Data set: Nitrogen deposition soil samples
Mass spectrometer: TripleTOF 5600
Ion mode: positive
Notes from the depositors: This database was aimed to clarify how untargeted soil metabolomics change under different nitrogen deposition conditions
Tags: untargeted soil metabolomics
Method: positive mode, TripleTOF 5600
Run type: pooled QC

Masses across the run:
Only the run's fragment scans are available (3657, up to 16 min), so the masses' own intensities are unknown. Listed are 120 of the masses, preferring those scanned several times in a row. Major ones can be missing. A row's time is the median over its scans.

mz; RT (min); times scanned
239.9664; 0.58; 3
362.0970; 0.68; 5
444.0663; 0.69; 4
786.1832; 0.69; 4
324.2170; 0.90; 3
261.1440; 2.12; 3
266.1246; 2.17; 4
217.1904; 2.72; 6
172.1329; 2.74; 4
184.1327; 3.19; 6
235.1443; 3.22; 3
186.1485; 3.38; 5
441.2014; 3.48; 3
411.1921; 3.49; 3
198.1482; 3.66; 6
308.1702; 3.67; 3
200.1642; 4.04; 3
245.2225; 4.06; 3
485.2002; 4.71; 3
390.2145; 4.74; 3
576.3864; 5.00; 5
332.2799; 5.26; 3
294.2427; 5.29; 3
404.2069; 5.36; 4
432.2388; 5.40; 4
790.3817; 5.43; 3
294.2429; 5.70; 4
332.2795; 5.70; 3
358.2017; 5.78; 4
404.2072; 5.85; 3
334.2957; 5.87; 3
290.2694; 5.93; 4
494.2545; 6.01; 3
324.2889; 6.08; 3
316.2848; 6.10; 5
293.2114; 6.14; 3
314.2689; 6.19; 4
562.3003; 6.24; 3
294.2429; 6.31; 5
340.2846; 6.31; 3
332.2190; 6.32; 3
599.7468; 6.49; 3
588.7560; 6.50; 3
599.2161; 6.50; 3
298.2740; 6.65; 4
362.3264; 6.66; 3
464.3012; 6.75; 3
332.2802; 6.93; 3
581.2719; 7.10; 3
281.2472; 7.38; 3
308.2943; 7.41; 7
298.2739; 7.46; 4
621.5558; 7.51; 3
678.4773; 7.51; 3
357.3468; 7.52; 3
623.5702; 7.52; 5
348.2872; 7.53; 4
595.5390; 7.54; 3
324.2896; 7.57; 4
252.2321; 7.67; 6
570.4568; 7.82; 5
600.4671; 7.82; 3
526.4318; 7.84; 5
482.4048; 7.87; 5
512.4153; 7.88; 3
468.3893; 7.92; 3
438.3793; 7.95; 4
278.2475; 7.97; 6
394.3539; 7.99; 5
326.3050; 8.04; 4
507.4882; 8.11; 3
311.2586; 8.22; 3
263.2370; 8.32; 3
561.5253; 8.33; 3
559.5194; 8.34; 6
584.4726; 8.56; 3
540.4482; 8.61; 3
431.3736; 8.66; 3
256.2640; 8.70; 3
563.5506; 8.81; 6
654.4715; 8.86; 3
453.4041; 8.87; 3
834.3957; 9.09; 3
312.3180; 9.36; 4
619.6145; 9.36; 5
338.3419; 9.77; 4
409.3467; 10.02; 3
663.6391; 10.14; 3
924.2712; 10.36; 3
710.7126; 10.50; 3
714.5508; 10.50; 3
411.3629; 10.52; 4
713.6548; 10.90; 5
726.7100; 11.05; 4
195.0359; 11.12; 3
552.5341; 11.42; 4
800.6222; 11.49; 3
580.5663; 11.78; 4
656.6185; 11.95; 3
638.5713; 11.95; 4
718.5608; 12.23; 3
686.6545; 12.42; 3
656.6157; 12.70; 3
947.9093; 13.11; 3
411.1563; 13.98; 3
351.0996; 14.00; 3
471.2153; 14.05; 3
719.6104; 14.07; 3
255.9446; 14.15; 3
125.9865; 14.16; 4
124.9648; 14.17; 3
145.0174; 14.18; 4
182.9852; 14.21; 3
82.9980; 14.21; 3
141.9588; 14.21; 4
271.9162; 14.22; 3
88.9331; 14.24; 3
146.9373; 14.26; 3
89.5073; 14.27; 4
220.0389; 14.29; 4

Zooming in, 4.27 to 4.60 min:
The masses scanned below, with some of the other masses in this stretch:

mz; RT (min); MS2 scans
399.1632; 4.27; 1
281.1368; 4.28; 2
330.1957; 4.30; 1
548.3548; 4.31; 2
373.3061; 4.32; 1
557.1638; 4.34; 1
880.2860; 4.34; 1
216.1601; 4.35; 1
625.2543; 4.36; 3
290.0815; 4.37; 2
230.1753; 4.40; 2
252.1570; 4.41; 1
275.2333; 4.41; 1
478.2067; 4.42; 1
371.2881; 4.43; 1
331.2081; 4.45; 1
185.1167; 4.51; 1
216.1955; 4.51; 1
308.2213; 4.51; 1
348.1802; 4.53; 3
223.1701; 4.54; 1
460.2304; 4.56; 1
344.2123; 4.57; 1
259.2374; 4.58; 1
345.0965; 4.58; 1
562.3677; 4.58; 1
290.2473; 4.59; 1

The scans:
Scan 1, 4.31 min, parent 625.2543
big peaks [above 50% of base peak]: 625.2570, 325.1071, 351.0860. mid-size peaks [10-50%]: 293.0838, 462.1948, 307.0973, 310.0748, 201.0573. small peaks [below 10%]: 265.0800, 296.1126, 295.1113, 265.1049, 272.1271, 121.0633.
Likely Grossamide or its isomer, COc1cc(C2Oc3c(OC)cc(C=CC(=O)NCCc4ccc(O)cc4)cc3C2C(=O)NCCc2ccc(O)cc2)ccc1O or a close isomer (C36H36N2O8, [M+H]+). (p = 0.83). Class: 2-arylbenzofuran flavonoids.
Chance of each structure for C36H36N2O8 [M+H]+: Grossamide or its isomer, COc1cc(C2Oc3c(OC)cc(C=CC(=O)NCCc4ccc(O)cc4)cc3C2C(=O)NCCc2ccc(O)cc2)ccc1O 0.35 | COc1cc(C=C(C(=O)NCCc2ccc(O)cc2)C(=Cc2ccc(O)c(OC)c2)C(=O)NCCc2ccc(O)cc2)ccc1O 0.05 | COc1cc(O)cc(C2Oc3c(OC)cc(C=CC(=O)NCCc4ccc(O)cc4)cc3C2C(=O)NCCc2ccc(O)cc2)c1 0.03 | none of these 0.57

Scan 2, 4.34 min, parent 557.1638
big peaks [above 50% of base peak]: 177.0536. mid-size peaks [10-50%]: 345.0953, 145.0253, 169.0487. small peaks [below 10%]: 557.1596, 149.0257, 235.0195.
Ion formula C28H29O12+; adduct and structure open. (p = 0.91) Class: Cinnamic acids and derivatives.

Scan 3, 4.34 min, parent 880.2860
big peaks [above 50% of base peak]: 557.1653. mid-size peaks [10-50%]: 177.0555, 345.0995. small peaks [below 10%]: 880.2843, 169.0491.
Ion formula C40H50NO21+; adduct and structure open. (p = 1.00) Class: Carboxylic acids and derivatives.

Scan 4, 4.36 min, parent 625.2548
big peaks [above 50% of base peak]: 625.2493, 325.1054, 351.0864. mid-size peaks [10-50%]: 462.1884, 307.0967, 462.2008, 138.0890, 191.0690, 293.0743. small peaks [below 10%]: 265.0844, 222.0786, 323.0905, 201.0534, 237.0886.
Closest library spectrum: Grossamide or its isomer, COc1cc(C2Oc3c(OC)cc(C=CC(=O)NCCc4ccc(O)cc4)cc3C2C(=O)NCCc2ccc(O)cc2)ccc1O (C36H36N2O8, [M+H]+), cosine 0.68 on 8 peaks; too weak to name it.

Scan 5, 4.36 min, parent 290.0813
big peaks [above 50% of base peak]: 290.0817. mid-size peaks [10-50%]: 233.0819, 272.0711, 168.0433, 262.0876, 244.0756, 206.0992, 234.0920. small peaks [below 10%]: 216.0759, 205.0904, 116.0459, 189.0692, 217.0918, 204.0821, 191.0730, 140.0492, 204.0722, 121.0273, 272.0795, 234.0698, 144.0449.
Fragment formulas: 272.0711 C18H10NO2+, 262.0876 C17H12NO2+, 244.0756 C17H10NO+, 234.0920 C16H12NO+, 189.0692 C15H9+, 168.0433 C11H6NO+. C18H12NO3+; most likely C18H11NO3 as [M+H]+. No structure assigned. (p = 0.97).
Chance of each structure for C18H11NO3 [M+H]+: O=C1C(=O)c2c([nH]c3ccccc23)C1=Cc1ccc(O)cc1 0.13 | none of these 0.87

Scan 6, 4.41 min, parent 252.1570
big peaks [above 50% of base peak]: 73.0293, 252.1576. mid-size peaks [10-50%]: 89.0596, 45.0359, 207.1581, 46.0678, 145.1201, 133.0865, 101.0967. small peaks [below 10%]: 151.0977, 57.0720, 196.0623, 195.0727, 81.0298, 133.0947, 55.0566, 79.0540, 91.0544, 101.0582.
C12H23NNaO3+; most likely C12H23NO3 as [M+Na]+. No structure assigned. This ion alone may not settle the call. (p = 0.93)

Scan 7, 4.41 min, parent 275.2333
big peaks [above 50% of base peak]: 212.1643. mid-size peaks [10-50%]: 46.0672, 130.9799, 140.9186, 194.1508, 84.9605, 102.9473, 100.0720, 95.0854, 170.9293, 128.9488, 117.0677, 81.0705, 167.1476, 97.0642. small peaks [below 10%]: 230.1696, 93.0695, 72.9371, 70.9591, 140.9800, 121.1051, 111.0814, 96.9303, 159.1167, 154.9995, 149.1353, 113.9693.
Low-mass fragments fit 95.0854 C7H11+, 81.0705 C6H9+.

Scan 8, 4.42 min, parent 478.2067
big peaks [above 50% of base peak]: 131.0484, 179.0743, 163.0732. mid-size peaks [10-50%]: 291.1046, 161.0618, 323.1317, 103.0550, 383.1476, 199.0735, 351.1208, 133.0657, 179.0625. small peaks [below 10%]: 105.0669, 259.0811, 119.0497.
Assigned ions: 383.1476 C22H23O6+, 323.1317 C13H23O9+, 131.0484 C9H7O+, 103.0550 C8H7+. Ion formula C24H32NO9+; adduct and structure open. (p = 0.99)

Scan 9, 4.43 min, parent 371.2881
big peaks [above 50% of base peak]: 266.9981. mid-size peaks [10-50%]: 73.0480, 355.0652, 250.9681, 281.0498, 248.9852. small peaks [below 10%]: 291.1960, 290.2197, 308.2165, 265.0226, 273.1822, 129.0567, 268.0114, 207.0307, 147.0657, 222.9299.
Likely siloxane background ion. (p = 0.95)

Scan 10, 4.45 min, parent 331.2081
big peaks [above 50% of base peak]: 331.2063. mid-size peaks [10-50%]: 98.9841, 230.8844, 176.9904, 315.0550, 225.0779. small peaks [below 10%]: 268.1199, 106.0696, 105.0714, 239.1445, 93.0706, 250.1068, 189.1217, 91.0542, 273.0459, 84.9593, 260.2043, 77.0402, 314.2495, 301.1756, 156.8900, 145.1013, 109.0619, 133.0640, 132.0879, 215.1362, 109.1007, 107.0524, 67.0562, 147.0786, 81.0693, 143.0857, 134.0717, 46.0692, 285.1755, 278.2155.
Tentative composition C13H27N6O4+. The call may need more than this one scan.

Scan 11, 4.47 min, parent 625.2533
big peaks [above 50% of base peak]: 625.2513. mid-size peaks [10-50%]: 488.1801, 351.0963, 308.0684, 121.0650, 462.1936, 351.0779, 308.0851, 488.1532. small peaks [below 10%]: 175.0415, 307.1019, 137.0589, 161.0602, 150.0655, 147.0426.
Likely Grossamide or its isomer, COc1cc(C2Oc3c(OC)cc(C=CC(=O)NCCc4ccc(O)cc4)cc3C2C(=O)NCCc2ccc(O)cc2)ccc1O or a close isomer (C36H36N2O8, [M+H]+). This scan alone may not settle the call. (p = 0.73).
Chance of each structure for C36H36N2O8 [M+H]+: Grossamide or its isomer, COc1cc(C2Oc3c(OC)cc(C=CC(=O)NCCc4ccc(O)cc4)cc3C2C(=O)NCCc2ccc(O)cc2)ccc1O 0.30 | COc1cc(C=C(C(=O)NCCc2ccc(O)cc2)C(=Cc2ccc(O)c(OC)c2)C(=O)NCCc2ccc(O)cc2)ccc1O 0.04 | COc1cc(O)cc(C2Oc3c(OC)cc(C=CC(=O)NCCc4ccc(O)cc4)cc3C2C(=O)NCCc2ccc(O)cc2)c1 0.03 | none of these 0.63

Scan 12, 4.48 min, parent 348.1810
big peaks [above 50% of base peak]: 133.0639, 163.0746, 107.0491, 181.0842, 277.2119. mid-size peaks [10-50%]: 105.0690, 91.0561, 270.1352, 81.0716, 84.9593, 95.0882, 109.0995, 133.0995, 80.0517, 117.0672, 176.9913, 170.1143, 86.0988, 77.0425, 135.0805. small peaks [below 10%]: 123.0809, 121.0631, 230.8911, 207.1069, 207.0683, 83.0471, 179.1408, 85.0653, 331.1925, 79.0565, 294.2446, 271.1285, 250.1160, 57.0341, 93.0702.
Fragment formulas: 163.0746 C10H11O2+, 133.0639 C9H9O+, 107.0491 C7H7O+. C19H26NO5+; most likely C19H25NO5 as [M+H]+. No structure assigned. (p = 0.86).
Chance of each structure: OCC(O)COc1ccc(Cc2ccc(OCC3CO3)cc2)cc1 as [M+NH4]+ 0.14 | Farinosone C, CC(C=CC(=O)NC(CO)Cc1ccc(O)cc1)=CC(C)CC(=O)O as [M+H]+ 0.12 | none of these 0.74

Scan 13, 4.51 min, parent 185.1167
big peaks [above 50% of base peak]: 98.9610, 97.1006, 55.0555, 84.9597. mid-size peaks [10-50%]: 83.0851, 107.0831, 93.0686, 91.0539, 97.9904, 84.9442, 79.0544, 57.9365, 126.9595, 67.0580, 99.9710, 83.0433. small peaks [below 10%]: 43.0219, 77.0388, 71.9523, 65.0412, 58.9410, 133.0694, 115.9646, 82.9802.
C10H17O3+; most likely C10H16O3 as [M+H]+. No structure assigned. Much of the strong signal is not assigned to this ion.

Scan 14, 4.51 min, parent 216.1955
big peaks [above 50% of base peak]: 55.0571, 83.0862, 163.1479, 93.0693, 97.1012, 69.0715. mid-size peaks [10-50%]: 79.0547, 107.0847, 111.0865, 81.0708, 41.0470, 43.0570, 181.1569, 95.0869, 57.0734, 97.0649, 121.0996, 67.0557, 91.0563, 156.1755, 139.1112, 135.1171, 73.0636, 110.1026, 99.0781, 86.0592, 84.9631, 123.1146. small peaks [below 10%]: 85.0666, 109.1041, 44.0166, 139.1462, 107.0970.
Ion formula C12H26NO2+; adduct and structure open. This scan alone may not settle the call. (p = 0.97)

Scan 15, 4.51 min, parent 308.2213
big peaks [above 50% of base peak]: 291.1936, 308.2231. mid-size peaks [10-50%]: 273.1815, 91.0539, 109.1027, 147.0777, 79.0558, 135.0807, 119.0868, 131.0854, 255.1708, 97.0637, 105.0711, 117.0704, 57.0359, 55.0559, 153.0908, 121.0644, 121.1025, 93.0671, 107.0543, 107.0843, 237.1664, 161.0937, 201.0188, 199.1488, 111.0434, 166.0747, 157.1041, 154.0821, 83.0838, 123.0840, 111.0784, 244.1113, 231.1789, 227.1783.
Tentative composition C18H30NO3+.

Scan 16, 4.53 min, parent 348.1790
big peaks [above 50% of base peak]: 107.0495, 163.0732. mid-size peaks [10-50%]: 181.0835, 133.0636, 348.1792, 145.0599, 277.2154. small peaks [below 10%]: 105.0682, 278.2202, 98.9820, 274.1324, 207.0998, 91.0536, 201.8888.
Ion formula C19H26NO5+; adduct and structure open. This scan alone may not settle the call.

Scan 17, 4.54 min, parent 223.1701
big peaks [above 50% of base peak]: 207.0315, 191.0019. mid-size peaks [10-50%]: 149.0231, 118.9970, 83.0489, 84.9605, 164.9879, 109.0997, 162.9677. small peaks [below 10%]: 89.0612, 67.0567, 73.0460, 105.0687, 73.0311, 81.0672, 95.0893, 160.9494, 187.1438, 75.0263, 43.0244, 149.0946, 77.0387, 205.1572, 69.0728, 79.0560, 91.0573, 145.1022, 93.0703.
Tentative composition C14H23O2+. The call may need more than this one scan. Much of the strong signal is not assigned to this ion.

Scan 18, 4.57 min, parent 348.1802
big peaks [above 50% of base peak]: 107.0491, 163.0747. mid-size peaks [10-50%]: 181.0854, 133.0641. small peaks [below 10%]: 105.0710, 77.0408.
[M+NH4]+ of C19H22O5; best candidate, uncertain: OCC(O)COc1ccc(Cc2ccc(OCC3CO3)cc2)cc1. (p = 0.61).
Chance of each structure for C19H22O5 [M+NH4]+: OCC(O)COc1ccc(Cc2ccc(OCC3CO3)cc2)cc1 0.61 | none of these 0.39

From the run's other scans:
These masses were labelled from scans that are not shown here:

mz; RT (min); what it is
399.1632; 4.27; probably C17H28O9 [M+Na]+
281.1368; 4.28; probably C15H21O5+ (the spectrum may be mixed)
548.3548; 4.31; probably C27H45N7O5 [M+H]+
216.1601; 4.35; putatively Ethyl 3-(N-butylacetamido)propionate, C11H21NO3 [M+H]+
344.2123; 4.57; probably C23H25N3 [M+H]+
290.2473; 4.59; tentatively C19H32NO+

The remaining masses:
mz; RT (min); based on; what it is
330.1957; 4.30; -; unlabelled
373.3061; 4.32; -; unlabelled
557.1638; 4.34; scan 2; C28H29O12+
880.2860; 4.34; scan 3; C40H50NO21+
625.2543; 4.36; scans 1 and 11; likely Grossamide or its isomer, C36H36N2O8 [M+H]+
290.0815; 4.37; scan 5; probably C18H11NO3 [M+H]+
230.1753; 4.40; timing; probably [M+H]+ of the molecule that gives 252.1570 (C12H23NO3)
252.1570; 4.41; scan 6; probably C12H23NO3 [M+Na]+
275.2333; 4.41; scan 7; unlabelled
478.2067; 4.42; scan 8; C24H32NO9+
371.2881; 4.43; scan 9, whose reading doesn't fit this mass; unlabelled
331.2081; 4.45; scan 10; tentatively C13H27N6O4+
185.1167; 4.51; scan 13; probably C10H16O3 [M+H]+ (the spectrum may be mixed)
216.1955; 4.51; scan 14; probably C12H26NO2+
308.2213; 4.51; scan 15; tentatively C18H30NO3+
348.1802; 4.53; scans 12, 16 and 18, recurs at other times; tentatively OCC(O)COc1ccc(Cc2ccc(OCC3CO3)cc2)cc1, C19H22O5 [M+NH4]+ (perhaps background, or a peak's tail)
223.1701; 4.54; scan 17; tentatively C14H23O2+ (the spectrum may be mixed)
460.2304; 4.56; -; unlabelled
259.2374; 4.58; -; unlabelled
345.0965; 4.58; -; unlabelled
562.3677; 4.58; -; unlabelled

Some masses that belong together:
- At 4.41 min, 2 masses probably come from one molecule, C12H23NO3: 252.1570 [M+Na]+ and 230.1753 [M+H]+.